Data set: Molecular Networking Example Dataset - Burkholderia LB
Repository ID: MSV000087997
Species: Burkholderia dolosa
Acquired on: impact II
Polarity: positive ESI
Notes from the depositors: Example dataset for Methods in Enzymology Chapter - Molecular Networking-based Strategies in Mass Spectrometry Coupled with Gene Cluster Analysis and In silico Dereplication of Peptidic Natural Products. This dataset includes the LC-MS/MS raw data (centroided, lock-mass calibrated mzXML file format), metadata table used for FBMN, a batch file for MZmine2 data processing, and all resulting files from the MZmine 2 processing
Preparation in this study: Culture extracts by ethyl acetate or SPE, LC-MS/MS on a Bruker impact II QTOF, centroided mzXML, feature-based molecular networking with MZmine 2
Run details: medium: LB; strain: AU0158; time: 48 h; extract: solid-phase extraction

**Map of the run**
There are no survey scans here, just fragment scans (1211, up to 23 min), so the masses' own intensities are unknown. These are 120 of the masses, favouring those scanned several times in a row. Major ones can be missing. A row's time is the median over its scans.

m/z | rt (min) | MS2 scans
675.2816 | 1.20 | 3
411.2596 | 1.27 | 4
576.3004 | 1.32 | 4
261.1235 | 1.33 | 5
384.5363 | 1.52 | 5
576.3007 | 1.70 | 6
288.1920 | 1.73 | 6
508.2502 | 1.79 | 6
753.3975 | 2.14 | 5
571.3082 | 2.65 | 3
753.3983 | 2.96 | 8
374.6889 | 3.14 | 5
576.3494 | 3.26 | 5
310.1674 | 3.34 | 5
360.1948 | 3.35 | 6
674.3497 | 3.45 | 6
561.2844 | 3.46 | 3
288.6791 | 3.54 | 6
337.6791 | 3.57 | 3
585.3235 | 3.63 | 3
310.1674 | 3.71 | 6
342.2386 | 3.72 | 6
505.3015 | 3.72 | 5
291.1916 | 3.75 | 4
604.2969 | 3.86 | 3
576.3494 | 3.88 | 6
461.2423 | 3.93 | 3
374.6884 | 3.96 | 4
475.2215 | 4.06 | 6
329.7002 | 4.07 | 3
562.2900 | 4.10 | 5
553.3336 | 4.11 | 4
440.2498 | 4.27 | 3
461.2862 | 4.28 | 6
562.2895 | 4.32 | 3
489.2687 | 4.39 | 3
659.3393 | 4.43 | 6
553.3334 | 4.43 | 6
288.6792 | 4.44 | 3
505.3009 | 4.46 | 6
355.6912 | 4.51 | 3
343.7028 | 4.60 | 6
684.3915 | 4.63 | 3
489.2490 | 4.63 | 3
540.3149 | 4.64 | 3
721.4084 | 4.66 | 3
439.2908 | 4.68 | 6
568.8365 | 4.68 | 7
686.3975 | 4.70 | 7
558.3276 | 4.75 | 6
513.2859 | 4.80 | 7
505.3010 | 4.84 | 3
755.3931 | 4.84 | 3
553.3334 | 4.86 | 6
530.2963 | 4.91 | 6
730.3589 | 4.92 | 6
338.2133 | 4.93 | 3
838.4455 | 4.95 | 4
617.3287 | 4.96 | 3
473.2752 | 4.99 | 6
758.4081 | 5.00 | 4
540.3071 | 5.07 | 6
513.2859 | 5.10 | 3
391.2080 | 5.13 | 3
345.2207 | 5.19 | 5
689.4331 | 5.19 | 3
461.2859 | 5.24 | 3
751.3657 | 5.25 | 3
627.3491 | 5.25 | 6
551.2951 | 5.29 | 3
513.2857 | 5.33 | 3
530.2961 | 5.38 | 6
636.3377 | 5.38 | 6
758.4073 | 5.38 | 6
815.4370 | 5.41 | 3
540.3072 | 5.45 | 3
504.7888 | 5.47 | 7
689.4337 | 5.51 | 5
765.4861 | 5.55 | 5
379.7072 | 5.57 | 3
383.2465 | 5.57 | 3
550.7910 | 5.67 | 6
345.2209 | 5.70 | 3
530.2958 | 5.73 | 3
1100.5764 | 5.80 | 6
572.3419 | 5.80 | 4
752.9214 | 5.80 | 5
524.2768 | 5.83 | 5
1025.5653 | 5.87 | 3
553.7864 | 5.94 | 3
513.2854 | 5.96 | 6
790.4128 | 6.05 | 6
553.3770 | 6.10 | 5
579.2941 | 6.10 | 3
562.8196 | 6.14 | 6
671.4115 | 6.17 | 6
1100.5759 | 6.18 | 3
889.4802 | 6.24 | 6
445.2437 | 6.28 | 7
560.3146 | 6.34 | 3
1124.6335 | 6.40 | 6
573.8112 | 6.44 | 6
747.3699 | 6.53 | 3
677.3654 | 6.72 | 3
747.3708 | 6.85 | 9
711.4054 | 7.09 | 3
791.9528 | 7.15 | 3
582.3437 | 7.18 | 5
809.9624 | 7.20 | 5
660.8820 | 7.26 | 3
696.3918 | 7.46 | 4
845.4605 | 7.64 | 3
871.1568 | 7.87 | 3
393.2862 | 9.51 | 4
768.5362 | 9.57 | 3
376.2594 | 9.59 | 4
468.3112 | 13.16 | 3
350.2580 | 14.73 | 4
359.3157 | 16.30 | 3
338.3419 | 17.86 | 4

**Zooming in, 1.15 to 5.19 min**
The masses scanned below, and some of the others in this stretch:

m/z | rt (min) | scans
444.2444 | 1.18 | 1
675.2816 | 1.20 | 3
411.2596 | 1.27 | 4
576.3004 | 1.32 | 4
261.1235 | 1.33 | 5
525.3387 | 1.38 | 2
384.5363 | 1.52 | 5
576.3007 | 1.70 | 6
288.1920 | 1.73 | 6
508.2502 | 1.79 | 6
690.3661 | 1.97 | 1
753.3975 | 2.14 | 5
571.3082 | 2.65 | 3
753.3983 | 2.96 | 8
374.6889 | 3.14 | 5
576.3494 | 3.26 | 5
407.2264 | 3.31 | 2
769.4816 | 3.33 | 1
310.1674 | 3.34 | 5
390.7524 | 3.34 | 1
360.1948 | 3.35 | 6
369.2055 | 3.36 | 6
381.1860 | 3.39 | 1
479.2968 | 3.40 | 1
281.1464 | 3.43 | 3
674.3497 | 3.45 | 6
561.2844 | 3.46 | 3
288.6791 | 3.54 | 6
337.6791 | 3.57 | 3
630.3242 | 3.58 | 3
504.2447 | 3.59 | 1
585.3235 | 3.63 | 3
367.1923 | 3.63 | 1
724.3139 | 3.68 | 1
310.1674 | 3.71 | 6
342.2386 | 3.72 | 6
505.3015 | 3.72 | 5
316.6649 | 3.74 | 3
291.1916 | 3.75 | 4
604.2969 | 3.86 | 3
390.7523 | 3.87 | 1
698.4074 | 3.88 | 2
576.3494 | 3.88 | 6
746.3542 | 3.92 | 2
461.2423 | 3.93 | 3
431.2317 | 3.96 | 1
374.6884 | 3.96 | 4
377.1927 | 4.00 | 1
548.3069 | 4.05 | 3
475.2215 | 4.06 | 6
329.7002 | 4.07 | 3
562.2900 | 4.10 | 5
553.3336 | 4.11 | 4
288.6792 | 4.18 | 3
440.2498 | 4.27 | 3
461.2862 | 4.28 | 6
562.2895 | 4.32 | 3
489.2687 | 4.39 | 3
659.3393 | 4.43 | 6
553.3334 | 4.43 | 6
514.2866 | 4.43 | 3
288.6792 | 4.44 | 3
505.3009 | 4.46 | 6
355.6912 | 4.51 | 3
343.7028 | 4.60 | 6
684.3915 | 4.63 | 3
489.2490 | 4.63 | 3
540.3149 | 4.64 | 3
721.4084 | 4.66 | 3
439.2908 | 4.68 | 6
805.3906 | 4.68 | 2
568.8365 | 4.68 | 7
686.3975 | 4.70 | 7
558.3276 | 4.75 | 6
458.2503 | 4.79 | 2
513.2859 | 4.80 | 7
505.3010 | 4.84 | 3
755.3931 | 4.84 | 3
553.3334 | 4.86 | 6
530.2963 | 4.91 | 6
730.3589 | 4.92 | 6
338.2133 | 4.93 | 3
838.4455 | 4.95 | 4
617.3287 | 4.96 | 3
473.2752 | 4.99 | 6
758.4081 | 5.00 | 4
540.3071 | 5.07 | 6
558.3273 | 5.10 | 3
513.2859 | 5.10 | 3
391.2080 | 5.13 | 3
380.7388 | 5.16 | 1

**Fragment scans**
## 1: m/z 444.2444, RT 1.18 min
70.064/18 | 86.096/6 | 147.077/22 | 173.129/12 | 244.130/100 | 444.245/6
Likely formula C19H33N5O7 ([M+H]+, ion C19H34N5O7+). (p = 0.96).
Structure candidates for C19H33N5O7 [M+H]+, most likely first:
  CCC(C)C(NC(=O)C(N)CO)C(=O)N1CCCC1C(=O)NC(CCC(N)=O)C(=O)O (in silico) 0.13
  CC(C)CC(NC(=O)C(N)CO)C(=O)N1CCCC1C(=O)NC(CCC(N)=O)C(=O)O (in silico) 0.06
  not listed 0.81
Peak formulas, by exact mass:
  m/z 444.245 C19H34N5O7+ (precursor)
  m/z 244.130 C10H18N3O4+
  m/z 173.129 C8H17N2O2+
  m/z 147.077 C5H11N2O3+
  m/z 86.096 C5H12N+
  m/z 70.064 C4H8N+

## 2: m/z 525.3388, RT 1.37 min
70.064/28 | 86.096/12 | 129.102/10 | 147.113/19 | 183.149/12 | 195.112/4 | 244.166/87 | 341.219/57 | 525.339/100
Likely formula C25H44N6O6 ([M+H]+, ion C25H45N6O6+). (p = 0.95). Likely class: Polypeptides.
Structure candidates for C25H44N6O6 [M+H]+, most likely first:
  CCC(C)C(NC(=O)C(C)N)C(=O)N1CCCC1C(=O)N1CCCC1C(=O)NC(CCCCN)C(=O)O (in silico) 0.15
  CC(C)CC(NC(=O)C(C)N)C(=O)N1CCCC1C(=O)N1CCCC1C(=O)NC(CCCCN)C(=O)O (in silico) 0.09
  not listed 0.76
Peak formulas, by exact mass:
  m/z 525.339 C25H45N6O6+ (precursor)
  m/z 244.166 C11H22N3O3+
  m/z 195.112 C10H15N2O2+
  m/z 183.149 C10H19N2O+
  m/z 147.113 C6H15N2O2+
  m/z 129.102 C6H13N2O+
  m/z 86.096 C5H12N+
  m/z 70.064 C4H8N+

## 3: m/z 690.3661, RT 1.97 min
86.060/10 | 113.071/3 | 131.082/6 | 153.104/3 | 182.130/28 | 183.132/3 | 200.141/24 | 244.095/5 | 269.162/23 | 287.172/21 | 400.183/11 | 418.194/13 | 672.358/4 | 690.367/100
Precursor loses H2O to 672.358. Small ions: 153.104 C8H13N2O+, 113.071 C5H9N2O+, 86.060 C4H8NO+. No formula scored well. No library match.

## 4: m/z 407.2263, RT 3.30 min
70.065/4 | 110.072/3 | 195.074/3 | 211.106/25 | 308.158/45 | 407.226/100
Likely formula C18H32N4O5 ([M+Na]+, ion C18H32N4NaO5+). (p = 0.99). Likely class: Polypeptides.
Structure candidates for C18H32N4O5 [M+Na]+, most likely first:
  CCC(C)C(N)C(=O)NCC(=O)N1CCCC1C(=O)NC(C(=O)O)C(C)C (in silico) 0.12
  CC(C)CC(N)C(=O)NCC(=O)N1CCCC1C(=O)NC(C(=O)O)C(C)C (in silico) 0.12
  not listed 0.76
Peak formulas, by exact mass:
  m/z 407.226 C18H32N4NaO5+ (precursor)
  m/z 110.072 C5H8N3+
  m/z 70.065 C4H8N+

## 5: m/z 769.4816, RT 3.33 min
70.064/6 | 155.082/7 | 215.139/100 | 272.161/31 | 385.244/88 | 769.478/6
Comes out with scan 4, and together they fit one molecule, C18H32N4O5, as [M+Na]+ there and [2M+H]+ here. The ion is then C36H65N8O10+.
Peak formulas, by exact mass:
  m/z 769.478 C36H65N8O10+ (precursor)
  m/z 215.139 C10H19N2O3+
  m/z 155.082 C7H11N2O2+
  m/z 70.064 C4H8N+

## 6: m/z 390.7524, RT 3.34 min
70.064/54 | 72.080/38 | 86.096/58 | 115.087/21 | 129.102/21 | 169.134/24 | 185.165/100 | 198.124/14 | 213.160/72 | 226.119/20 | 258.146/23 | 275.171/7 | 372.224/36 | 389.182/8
Small ions: 115.087 C5H11N2O+, 86.096 C5H12N+, 72.080 C4H10N+, 70.064 C4H8N+. Often a marker: 86.096 (leucine or isoleucine immonium), 70.064 (proline immonium); isomers are possible. No formula scored well. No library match.

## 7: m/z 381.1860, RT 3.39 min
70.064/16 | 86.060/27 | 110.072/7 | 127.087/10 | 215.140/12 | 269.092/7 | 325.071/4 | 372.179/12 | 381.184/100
Small ions: 86.060 C4H8NO+, 70.064 C4H8N+. Often a marker: 70.064 (proline immonium); isomers are possible. No formula scored well. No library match.

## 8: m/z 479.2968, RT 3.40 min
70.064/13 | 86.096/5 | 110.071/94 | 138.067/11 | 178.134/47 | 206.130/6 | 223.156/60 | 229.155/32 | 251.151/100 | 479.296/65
The ion is C23H39N6O5+. (p = 1.00). Likely class: Polypeptides.
Peak formulas, by exact mass:
  m/z 479.296 C23H39N6O5+ (precursor)
  m/z 251.151 C12H19N4O2+
  m/z 229.155 C11H21N2O3+
  m/z 206.130 C11H16N3O+
  m/z 178.134 C10H16N3+
  m/z 138.067 C6H8N3O+
  m/z 110.071 C5H8N3+
  m/z 86.096 C5H12N+
  m/z 70.064 C4H8N+

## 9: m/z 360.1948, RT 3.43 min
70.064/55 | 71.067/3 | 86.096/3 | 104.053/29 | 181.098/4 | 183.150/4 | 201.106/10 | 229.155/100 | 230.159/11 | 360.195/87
Likely formula C16H29N3O4S ([M+H]+, ion C16H30N3O4S+). (p = 0.89).
Structure candidates for C16H29N3O4S [M+H]+, most likely first:
  Met-Pro-Leu, CSCCC(N)C(=O)N1CCCC1C(=O)NC(CC(C)C)C(=O)O 0.20
  Met-Pro-Ile, CCC(C)C(NC(=O)C1CCCN1C(=O)C(N)CCSC)C(=O)O 0.17
  not listed 0.63
Peak formulas, by exact mass:
  m/z 360.195 C16H30N3O4S+ (precursor)
  m/z 229.155 C11H21N2O3+
  m/z 201.106 C9H17N2OS+
  m/z 181.098 C9H13N2O2+
  m/z 104.053 C4H10NS+
  m/z 70.064 C4H8N+

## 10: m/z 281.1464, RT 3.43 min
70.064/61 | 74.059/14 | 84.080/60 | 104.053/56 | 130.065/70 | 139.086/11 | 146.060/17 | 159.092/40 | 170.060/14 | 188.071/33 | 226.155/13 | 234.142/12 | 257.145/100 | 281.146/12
Small ions: 84.080 C5H10N+, 74.059 C3H8NO+, 70.064 C4H8N+. Often a marker: 84.080 (lysine or pipecolate immonium), 70.064 (proline immonium); isomers are possible. No formula scored well. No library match.

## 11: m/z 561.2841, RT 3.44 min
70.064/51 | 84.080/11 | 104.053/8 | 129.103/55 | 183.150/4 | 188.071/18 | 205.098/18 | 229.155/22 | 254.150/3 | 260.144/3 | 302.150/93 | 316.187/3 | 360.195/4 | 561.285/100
Likely formula C27H40N6O5S ([M+H]+, ion C27H41N6O5S+). (p = 0.95).
Structure candidates for C27H40N6O5S [M+H]+, most likely first:
  CSCCC(N)C(=O)NC(CCCCN)C(=O)N1CCCC1C(=O)NC(Cc1c[nH]c2ccccc12)C(=O)O (in silico) 0.20
  not listed 0.80
Peak formulas, by exact mass:
  m/z 561.285 C27H41N6O5S+ (precursor)
  m/z 229.155 C11H21N2O3+
  m/z 205.098 C11H13N2O2+
  m/z 188.071 C11H10NO2+
  m/z 129.103 C6H13N2O+
  m/z 104.053 C4H10NS+
  m/z 84.080 C5H10N+
  m/z 70.064 C4H8N+

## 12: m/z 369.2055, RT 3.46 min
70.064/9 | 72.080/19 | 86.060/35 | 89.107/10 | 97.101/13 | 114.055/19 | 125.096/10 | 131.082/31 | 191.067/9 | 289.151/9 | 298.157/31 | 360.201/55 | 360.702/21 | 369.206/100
Small ions: 97.101 C7H13+, 89.107 C4H13N2+, 86.060 C4H8NO+, 72.080 C4H10N+, 70.064 C4H8N+. Often a marker: 70.064 (proline immonium); isomers are possible. No formula scored well. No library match.

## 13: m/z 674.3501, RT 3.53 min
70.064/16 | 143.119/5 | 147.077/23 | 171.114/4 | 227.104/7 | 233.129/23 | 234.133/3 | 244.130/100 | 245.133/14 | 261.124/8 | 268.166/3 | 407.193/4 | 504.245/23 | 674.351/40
[M+H]+ of C32H47N7O9; a weak lead is CC(N)C(=O)NC(C(=O)N1CCCC1C(=O)NC(Cc1ccc(O)cc1)C(=O)N1CCCC1C(=O)NC(CCC(N)=O)C(=O)O)C(C)C or something close to it. (p = 0.51).
Peak formulas, by exact mass:
  m/z 674.351 C32H48N7O9+ (precursor)
  m/z 261.124 C14H17N2O3+
  m/z 233.129 C13H17N2O2+
  m/z 171.114 C8H15N2O2+
  m/z 147.077 C5H11N2O3+
  m/z 143.119 C7H15N2O+
  m/z 70.064 C4H8N+

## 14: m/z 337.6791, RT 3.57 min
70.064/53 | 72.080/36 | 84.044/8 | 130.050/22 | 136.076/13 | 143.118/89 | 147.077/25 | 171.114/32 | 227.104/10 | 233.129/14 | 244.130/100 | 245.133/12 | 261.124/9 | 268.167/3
Small ions: 72.080 C4H10N+, 70.064 C4H8N+. Often a marker: 70.064 (proline immonium); isomers are possible. No formula scored well. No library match.

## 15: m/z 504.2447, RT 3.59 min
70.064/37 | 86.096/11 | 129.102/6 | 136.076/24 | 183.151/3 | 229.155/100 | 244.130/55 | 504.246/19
The ion is C24H34N5O7+. (p = 0.93). Likely class: Polypeptides.
Peak formulas, by exact mass:
  m/z 504.246 C24H34N5O7+ (precursor)
  m/z 244.130 C10H18N3O4+
  m/z 229.155 C11H21N2O3+
  m/z 136.076 C8H10NO+
  m/z 129.102 C6H13N2O+
  m/z 86.096 C5H12N+
  m/z 70.064 C4H8N+

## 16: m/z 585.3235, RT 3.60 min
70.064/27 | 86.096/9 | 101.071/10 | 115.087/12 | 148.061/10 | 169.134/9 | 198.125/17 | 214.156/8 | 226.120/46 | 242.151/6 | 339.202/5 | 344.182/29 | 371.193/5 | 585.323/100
[M+H]+ of C26H44N6O9; a weak lead is CC(C)CC(NC(=O)C(CCC(N)=O)NC(=O)C1CCCN1C(=O)C(N)C(C)C)C(=O)NC(CCC(=O)O)C(=O)O or something close to it. (p = 0.52). Likely class: Polypeptides.
Structure candidates for C26H44N6O9 [M+H]+, most likely first:
  CC(C)CC(NC(=O)C(CCC(N)=O)NC(=O)C1CCCN1C(=O)C(N)C(C)C)C(=O)NC(CCC(=O)O)C(=O)O 0.13
  not listed 0.87
Peak formulas, by exact mass:
  m/z 585.323 C26H45N6O9+ (precursor)
  m/z 344.182 C15H26N3O6+
  m/z 242.151 C11H20N3O3+
  m/z 226.120 C10H16N3O3+
  m/z 214.156 C10H20N3O2+
  m/z 198.125 C9H16N3O2+
  m/z 169.134 C9H17N2O+
  m/z 115.087 C5H11N2O+
  m/z 101.071 C4H9N2O+
  m/z 86.096 C5H12N+
  m/z 70.064 C4H8N+

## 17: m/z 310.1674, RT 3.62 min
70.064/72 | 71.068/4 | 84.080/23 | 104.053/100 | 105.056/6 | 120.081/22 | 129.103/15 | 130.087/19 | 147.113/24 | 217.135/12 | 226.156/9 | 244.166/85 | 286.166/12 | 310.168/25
Small ions: 84.080 C5H10N+, 70.064 C4H8N+. Often a marker: 84.080 (lysine or pipecolate immonium), 70.064 (proline immonium); isomers are possible. No formula scored well. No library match.

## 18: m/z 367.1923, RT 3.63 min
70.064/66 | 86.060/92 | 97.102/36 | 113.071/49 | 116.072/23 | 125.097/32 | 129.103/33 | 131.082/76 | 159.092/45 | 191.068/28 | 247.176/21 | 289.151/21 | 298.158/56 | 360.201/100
Small ions: 116.072 C5H10NO2+, 97.102 C7H13+, 86.060 C4H8NO+, 70.064 C4H8N+. Often a marker: 70.064 (proline immonium); isomers are possible. No formula scored well. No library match.

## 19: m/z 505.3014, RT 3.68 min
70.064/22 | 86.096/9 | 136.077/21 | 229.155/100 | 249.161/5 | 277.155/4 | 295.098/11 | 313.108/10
[M+H]+ of C26H40N4O6; a weak lead is CCC(C)C(NC(=O)C1CCCN1C(=O)C(NC(=O)C(N)Cc1ccc(O)cc1)C(C)CC)C(=O)O or something close to it. (p = 0.53).
Peak formulas, by exact mass:
  m/z 249.161 C14H21N2O2+
  m/z 229.155 C11H21N2O3+
  m/z 136.077 C8H10NO+
  m/z 86.096 C5H12N+
  m/z 70.064 C4H8N+

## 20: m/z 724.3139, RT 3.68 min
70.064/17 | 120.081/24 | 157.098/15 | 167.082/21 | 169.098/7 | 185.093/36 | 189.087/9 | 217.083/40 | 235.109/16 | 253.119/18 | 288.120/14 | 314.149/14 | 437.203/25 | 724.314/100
Likely formula C31H45N7O13 ([M+H]+, ion C31H46N7O13+). (p = 0.89).
Peak formulas, by exact mass:
  m/z 724.314 C31H46N7O13+ (precursor)
  m/z 235.109 C12H15N2O3+
  m/z 189.087 C7H13N2O4+
  m/z 185.093 C8H13N2O3+
  m/z 169.098 C8H13N2O2+
  m/z 167.082 C8H11N2O2+
  m/z 157.098 C7H13N2O2+
  m/z 120.081 C8H10N+
  m/z 70.064 C4H8N+

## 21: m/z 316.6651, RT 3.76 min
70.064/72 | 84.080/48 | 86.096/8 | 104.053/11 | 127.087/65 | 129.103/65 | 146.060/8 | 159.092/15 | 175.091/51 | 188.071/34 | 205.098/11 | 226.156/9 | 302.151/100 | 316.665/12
Small ions: 86.096 C5H12N+, 84.080 C5H10N+, 70.064 C4H8N+. Often a marker: 84.080 (lysine or pipecolate immonium), 70.064 (proline immonium); isomers are possible. No formula scored well. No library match.

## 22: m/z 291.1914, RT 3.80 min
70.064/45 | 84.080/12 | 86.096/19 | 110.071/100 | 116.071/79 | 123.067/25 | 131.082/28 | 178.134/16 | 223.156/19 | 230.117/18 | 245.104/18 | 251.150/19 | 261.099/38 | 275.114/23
Likely formula C13H26N2O5 ([M+H]+, ion C13H27N2O5+). (p = 0.78). Likely class: Carboxylic acids and derivatives. A better scan would help confirm this.
Peak formulas, by exact mass:
  m/z 223.156 C10H23O5+
  m/z 131.082 C5H11N2O2+
  m/z 123.067 C4H11O4+
  m/z 116.071 C5H10NO2+
  m/z 86.096 C5H12N+
  m/z 84.080 C5H10N+
  m/z 70.064 C4H8N+

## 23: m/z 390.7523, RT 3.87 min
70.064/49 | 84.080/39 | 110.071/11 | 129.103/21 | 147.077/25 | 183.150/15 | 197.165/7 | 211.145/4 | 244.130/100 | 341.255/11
Small ions: 84.080 C5H10N+, 70.064 C4H8N+. Often a marker: 84.080 (lysine or pipecolate immonium), 70.064 (proline immonium); isomers are possible. No formula scored well. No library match.

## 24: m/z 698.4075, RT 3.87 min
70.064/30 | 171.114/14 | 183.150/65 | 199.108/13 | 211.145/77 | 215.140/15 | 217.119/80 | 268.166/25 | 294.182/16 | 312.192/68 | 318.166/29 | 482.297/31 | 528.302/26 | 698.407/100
Likely formula C32H55N7O10 ([M+H]+, ion C32H56N7O10+). (p = 0.83).
Peak formulas, by exact mass:
  m/z 698.407 C32H56N7O10+ (precursor)
  m/z 294.182 C15H24N3O3+
  m/z 268.166 C13H22N3O3+
  m/z 215.140 C10H19N2O3+
  m/z 211.145 C11H19N2O2+
  m/z 199.108 C9H15N2O3+
  m/z 183.150 C10H19N2O+
  m/z 171.114 C8H15N2O2+
  m/z 70.064 C4H8N+

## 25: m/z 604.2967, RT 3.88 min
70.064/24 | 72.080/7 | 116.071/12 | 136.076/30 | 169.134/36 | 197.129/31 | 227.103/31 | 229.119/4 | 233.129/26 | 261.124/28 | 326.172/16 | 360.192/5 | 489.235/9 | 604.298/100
Likely beta-casochemotide-1, CC(C)C(NC(=O)C1CCCN1C(=O)C(N)Cc1ccc(O)cc1)C(=O)NC(CCC(=O)O)C(=O)N1CCCC1C(=O)O or a close isomer (C29H41N5O9, [M+H]+). (p = 0.78). Likely class: Polypeptides.
Peak formulas, by exact mass:
  m/z 604.298 C29H42N5O9+ (precursor)
  m/z 489.235 C24H33N4O7+
  m/z 326.172 C15H24N3O5+
  m/z 261.124 C14H17N2O3+
  m/z 233.129 C13H17N2O2+
  m/z 229.119 C10H17N2O4+
  m/z 227.103 C10H15N2O4+
  m/z 197.129 C10H17N2O2+
  m/z 169.134 C9H17N2O+
  m/z 136.076 C8H10NO+
  m/z 116.071 C5H10NO2+
  m/z 72.080 C4H10N+
  m/z 70.064 C4H8N+

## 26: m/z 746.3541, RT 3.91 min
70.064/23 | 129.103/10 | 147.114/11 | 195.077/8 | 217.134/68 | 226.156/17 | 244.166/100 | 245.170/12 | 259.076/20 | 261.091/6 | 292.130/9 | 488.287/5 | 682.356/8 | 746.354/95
Likely formula C35H51N7O9S ([M+H]+, ion C35H52N7O9S+). (p = 0.87). Likely class: Polypeptides.
Structure candidates for C35H51N7O9S [M+H]+, most likely first:
  CS(=O)CCC(NC(=O)C1CCC(=O)N1)C(=O)N1CCCC1C(=O)NC(Cc1ccccc1)C(=O)N1CCCC1C(=O)NC(CCCCN)C(=O)O (in silico) 0.20
  not listed 0.80
Peak formulas, by exact mass:
  m/z 746.354 C35H52N7O9S+ (precursor)
  m/z 244.166 C11H22N3O3+
  m/z 226.156 C11H20N3O2+
  m/z 217.134 C13H17N2O+
  m/z 195.077 C9H11N2O3+
  m/z 147.114 C6H15N2O2+
  m/z 129.103 C6H13N2O+
  m/z 70.064 C4H8N+

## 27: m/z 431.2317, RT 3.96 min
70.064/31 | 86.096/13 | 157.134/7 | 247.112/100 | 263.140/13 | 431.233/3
Likely formula C19H34N4O5S ([M+H]+, ion C19H35N4O5S+). (p = 0.96). Likely class: Polypeptides.
Structure candidates for C19H34N4O5S [M+H]+, most likely first:
  CCC(C)C(NC(=O)C(C)N)C(=O)N1CCCC1C(=O)NC(CCSC)C(=O)O 0.16
  CSCCC(NC(=O)C1CCCN1C(=O)C(CC(C)C)NC(=O)C(C)N)C(=O)O 0.07
  not listed 0.77
Peak formulas, by exact mass:
  m/z 431.233 C19H35N4O5S+ (precursor)
  m/z 247.112 C10H19N2O3S+
  m/z 157.134 C8H17N2O+
  m/z 86.096 C5H12N+
  m/z 70.064 C4H8N+

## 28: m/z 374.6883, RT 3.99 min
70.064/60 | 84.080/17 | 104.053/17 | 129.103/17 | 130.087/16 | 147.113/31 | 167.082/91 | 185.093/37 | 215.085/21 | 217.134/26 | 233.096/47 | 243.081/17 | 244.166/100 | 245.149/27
Small ions: 84.080 C5H10N+, 70.064 C4H8N+. Often a marker: 84.080 (lysine or pipecolate immonium), 70.064 (proline immonium); isomers are possible. No formula scored well. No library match.

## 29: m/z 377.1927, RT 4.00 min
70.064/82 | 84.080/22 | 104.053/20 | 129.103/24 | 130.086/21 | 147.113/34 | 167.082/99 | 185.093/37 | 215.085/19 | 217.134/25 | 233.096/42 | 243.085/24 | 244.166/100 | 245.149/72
Precursor loses C5H8O4 to 245.149. Small ions: 84.080 C5H10N+, 70.064 C4H8N+. Often a marker: 84.080 (lysine or pipecolate immonium), 70.064 (proline immonium); isomers are possible. No formula scored well. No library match.

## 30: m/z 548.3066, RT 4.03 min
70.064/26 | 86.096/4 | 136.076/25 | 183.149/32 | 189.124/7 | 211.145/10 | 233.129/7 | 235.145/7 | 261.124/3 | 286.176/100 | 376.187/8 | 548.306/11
Likely formula C27H41N5O7 ([M+H]+, ion C27H42N5O7+). (p = 0.97). Likely class: Polypeptides.
Structure candidates for C27H41N5O7 [M+H]+, most likely first:
  CC(C)CC(NC(=O)C1CCCN1C(=O)C(NC(=O)C(N)Cc1ccc(O)cc1)C(C)C)C(=O)NCC(=O)O (in silico) 0.07
  CCC(C)C(NC(=O)C1CCCN1C(=O)C(NC(=O)C(N)Cc1ccc(O)cc1)C(C)C)C(=O)NCC(=O)O (in silico) 0.04
  not listed 0.89
Peak formulas, by exact mass:
  m/z 548.306 C27H42N5O7+ (precursor)
  m/z 286.176 C13H24N3O4+
  m/z 235.145 C13H19N2O2+
  m/z 233.129 C13H17N2O2+
  m/z 211.145 C11H19N2O2+
  m/z 189.124 C8H17N2O3+
  m/z 183.149 C10H19N2O+
  m/z 136.076 C8H10NO+
  m/z 70.064 C4H8N+

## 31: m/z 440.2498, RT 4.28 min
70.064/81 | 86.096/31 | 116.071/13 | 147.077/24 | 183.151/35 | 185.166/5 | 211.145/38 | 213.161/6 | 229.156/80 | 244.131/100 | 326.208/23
Likely formula C20H33N5O6 ([M+H]+, ion C20H34N5O6+). (p = 0.96). Likely class: Polypeptides.
Structure candidates for C20H33N5O6 [M+H]+, most likely first:
  CC(C)C(NC(=O)C1CCCN1)C(=O)N1CCCC1C(=O)NC(CCC(N)=O)C(=O)O (in silico) 0.07
  CC(C)C(N)C(=O)N1CCCC1C(=O)N1CCCC1C(=O)NC(CCC(N)=O)C(=O)O (in silico) 0.03
  not listed 0.90
Peak formulas, by exact mass:
  m/z 326.208 C16H28N3O4+
  m/z 244.131 C10H18N3O4+
  m/z 229.156 C11H21N2O3+
  m/z 213.161 C11H21N2O2+
  m/z 211.145 C11H19N2O2+
  m/z 185.166 C10H21N2O+
  m/z 183.151 C10H19N2O+
  m/z 147.077 C5H11N2O3+
  m/z 116.071 C5H10NO2+
  m/z 86.096 C5H12N+
  m/z 70.064 C4H8N+

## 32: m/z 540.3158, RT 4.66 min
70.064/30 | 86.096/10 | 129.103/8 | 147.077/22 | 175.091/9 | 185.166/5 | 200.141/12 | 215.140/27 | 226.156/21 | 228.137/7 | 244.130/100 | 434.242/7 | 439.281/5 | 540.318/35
The ion is C29H42N5O5+. This ion alone may not settle the call. (p = 0.96).
Peak formulas, by exact mass:
  m/z 540.318 C29H42N5O5+ (precursor)
  m/z 244.130 C10H18N3O4+
  m/z 226.156 C11H20N3O2+
  m/z 215.140 C10H19N2O3+
  m/z 200.141 C9H18N3O2+
  m/z 185.166 C10H21N2O+
  m/z 147.077 C5H11N2O3+
  m/z 129.103 C6H13N2O+
  m/z 86.096 C5H12N+
  m/z 70.064 C4H8N+

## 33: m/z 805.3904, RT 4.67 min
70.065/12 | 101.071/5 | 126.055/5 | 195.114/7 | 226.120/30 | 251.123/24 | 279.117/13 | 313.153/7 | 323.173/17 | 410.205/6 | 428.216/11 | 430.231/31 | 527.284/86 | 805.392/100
Likely formula C37H56N8O10S ([M+H]+, ion C37H57N8O10S+). (p = 0.91).
Structure candidates for C37H56N8O10S [M+H]+, most likely first:
  CSCCC(N)C(=O)NC(Cc1ccccc1)C(=O)N1CCCC1C(=O)N1CCCC1C(=O)NC(CCC(N)=O)C(=O)NC(CO)C(=O)NC(C(=O)O)C(C)C (in silico) 0.19
  not listed 0.81
Peak formulas, by exact mass:
  m/z 805.392 C37H57N8O10S+ (precursor)
  m/z 226.120 C10H16N3O3+
  m/z 126.055 C6H8NO2+
  m/z 101.071 C4H9N2O+
  m/z 70.065 C4H8N+

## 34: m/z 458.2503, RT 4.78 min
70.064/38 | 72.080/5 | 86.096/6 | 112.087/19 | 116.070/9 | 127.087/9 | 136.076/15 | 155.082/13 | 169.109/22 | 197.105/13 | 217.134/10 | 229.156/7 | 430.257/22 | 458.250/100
Likely formula C22H31N7O4 ([M+H]+, ion C22H32N7O4+). (p = 0.91). Likely class: Carboxylic acids and derivatives.
Structure candidates for C22H31N7O4 [M+H]+, most likely first:
  N=C(N)NCCCC1NC(=O)C(Cc2ccccc2)NC(=O)C2CCCN2C(=O)CNC1=O (in silico) 0.07
  N=C(N)NCCCC1NC(=O)CNC(=O)C2CCCN2C(=O)C(Cc2ccccc2)NC1=O (in silico) 0.06
  not listed 0.87
Peak formulas, by exact mass:
  m/z 458.250 C22H32N7O4+ (precursor)
  m/z 430.257 C21H32N7O3+
  m/z 229.156 C11H21N2O3+
  m/z 217.134 C13H17N2O+
  m/z 197.105 C8H13N4O2+
  m/z 169.109 C7H13N4O+
  m/z 155.082 C7H11N2O2+
  m/z 136.076 C8H10NO+
  m/z 127.087 C6H11N2O+
  m/z 116.070 C5H10NO2+
  m/z 112.087 C5H10N3+
  m/z 86.096 C5H12N+
  m/z 72.080 C4H10N+
  m/z 70.064 C4H8N+

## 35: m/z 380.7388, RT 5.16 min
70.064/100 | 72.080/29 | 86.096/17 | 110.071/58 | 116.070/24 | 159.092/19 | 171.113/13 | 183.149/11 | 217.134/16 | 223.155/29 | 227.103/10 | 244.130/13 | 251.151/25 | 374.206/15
Small ions: 116.070 C5H10NO2+, 86.096 C5H12N+, 72.080 C4H10N+, 70.064 C4H8N+. Often a marker: 86.096 (leucine or isoleucine immonium), 70.064 (proline immonium); isomers are possible. No formula scored well. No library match.

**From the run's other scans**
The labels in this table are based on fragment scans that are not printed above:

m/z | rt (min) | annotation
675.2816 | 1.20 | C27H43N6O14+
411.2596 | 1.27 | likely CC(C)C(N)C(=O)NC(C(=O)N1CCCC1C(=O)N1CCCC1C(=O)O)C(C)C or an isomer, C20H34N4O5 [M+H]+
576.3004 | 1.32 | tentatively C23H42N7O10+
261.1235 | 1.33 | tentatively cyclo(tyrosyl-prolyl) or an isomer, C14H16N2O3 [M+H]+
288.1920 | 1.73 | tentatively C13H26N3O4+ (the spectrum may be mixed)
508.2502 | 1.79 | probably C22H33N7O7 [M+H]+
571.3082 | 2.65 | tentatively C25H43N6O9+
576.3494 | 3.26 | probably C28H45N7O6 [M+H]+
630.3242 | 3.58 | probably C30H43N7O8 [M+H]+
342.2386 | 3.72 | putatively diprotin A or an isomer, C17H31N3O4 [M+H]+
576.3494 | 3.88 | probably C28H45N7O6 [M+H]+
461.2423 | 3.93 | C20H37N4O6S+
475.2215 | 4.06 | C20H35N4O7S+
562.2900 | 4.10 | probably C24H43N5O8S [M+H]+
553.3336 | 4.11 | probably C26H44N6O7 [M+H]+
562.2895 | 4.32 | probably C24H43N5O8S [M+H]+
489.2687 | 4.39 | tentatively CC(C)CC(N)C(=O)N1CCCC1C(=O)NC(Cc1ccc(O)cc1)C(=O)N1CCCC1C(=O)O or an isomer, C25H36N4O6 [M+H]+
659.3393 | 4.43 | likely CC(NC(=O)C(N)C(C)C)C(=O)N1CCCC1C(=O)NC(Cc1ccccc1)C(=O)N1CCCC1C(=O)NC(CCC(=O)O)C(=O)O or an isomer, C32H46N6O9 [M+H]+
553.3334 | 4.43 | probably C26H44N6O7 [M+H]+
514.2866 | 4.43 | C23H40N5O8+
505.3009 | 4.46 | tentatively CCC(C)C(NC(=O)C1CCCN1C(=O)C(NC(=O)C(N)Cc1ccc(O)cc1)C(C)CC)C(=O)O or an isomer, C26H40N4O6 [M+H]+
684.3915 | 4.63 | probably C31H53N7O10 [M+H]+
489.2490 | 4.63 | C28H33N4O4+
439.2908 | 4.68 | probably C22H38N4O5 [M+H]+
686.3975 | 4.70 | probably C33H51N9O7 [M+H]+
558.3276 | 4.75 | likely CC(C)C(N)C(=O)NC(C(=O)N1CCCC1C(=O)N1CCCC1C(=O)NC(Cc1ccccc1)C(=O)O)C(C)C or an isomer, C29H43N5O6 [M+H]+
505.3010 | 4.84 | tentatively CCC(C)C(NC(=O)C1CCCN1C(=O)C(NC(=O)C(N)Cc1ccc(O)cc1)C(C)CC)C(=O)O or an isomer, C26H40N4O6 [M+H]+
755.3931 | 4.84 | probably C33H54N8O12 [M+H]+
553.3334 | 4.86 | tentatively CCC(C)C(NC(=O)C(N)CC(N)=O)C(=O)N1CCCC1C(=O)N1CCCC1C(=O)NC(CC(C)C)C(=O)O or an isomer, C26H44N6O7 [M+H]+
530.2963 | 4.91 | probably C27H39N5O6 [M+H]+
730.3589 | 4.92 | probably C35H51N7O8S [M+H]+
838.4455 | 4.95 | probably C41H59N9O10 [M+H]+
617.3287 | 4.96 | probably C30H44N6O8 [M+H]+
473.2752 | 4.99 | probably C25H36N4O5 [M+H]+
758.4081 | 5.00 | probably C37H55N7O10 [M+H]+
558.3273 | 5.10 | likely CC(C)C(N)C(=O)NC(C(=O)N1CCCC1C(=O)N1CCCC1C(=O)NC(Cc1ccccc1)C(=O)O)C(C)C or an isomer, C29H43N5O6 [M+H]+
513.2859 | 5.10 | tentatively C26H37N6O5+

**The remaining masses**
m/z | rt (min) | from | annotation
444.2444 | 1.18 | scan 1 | probably C19H33N5O7 [M+H]+
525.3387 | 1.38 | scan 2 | probably C25H44N6O6 [M+H]+
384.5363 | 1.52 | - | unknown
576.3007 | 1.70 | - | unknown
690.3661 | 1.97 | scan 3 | unknown
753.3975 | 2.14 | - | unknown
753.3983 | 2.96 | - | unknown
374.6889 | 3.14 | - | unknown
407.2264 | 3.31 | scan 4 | probably C18H32N4O5 [M+Na]+
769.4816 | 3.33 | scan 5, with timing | probably [2M+H]+ of the molecule that gives 407.2264 (C18H32N4O5)
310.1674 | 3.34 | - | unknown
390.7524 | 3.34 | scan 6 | unknown
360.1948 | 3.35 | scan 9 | probably C16H29N3O4S [M+H]+
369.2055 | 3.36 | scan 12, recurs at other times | unknown (perhaps background, or a peak's tail)
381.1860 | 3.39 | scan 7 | unknown
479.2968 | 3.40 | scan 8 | C23H39N6O5+
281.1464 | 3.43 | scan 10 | unknown
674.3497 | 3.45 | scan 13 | tentatively CC(N)C(=O)NC(C(=O)N1CCCC1C(=O)NC(Cc1ccc(O)cc1)C(=O)N1CCCC1C(=O)NC(CCC(N)=O)C(=O)O)C(C)C or an isomer, C32H47N7O9 [M+H]+
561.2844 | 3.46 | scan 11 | probably C27H40N6O5S [M+H]+
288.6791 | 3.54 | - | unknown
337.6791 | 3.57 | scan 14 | unknown
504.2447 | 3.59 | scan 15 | C24H34N5O7+
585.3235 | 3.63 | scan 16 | tentatively CC(C)CC(NC(=O)C(CCC(N)=O)NC(=O)C1CCCN1C(=O)C(N)C(C)C)C(=O)NC(CCC(=O)O)C(=O)O or an isomer, C26H44N6O9 [M+H]+
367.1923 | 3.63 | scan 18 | unknown
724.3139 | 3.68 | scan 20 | probably C31H45N7O13 [M+H]+
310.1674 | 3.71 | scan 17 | unknown
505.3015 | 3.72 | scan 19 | tentatively CCC(C)C(NC(=O)C1CCCN1C(=O)C(NC(=O)C(N)Cc1ccc(O)cc1)C(C)CC)C(=O)O or an isomer, C26H40N4O6 [M+H]+
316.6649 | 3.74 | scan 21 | unknown
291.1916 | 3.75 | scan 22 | probably C13H26N2O5 [M+H]+
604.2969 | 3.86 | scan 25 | likely beta-casochemotide-1 or an isomer, C29H41N5O9 [M+H]+
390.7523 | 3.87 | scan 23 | unknown
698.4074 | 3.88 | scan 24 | probably C32H55N7O10 [M+H]+
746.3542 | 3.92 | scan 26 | probably C35H51N7O9S [M+H]+
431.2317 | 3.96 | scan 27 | probably C19H34N4O5S [M+H]+
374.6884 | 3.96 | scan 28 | unknown
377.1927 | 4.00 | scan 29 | unknown
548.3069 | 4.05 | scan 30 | probably C27H41N5O7 [M+H]+
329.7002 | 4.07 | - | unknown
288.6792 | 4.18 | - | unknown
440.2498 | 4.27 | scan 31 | probably C20H33N5O6 [M+H]+
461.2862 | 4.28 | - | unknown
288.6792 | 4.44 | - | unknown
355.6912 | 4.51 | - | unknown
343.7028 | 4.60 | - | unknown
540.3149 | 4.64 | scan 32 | probably C29H42N5O5+
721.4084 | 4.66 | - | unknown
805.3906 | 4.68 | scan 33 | probably C37H56N8O10S [M+H]+
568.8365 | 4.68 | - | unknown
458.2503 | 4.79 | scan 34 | probably C22H31N7O4 [M+H]+
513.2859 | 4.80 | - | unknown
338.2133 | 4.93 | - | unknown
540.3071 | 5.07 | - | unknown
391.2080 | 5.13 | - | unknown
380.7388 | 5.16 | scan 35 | unknown

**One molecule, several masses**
- At 3.31 min, 2 masses probably come from one molecule, C18H32N4O5: 407.2264 [M+Na]+ and 769.4816 [2M+H]+.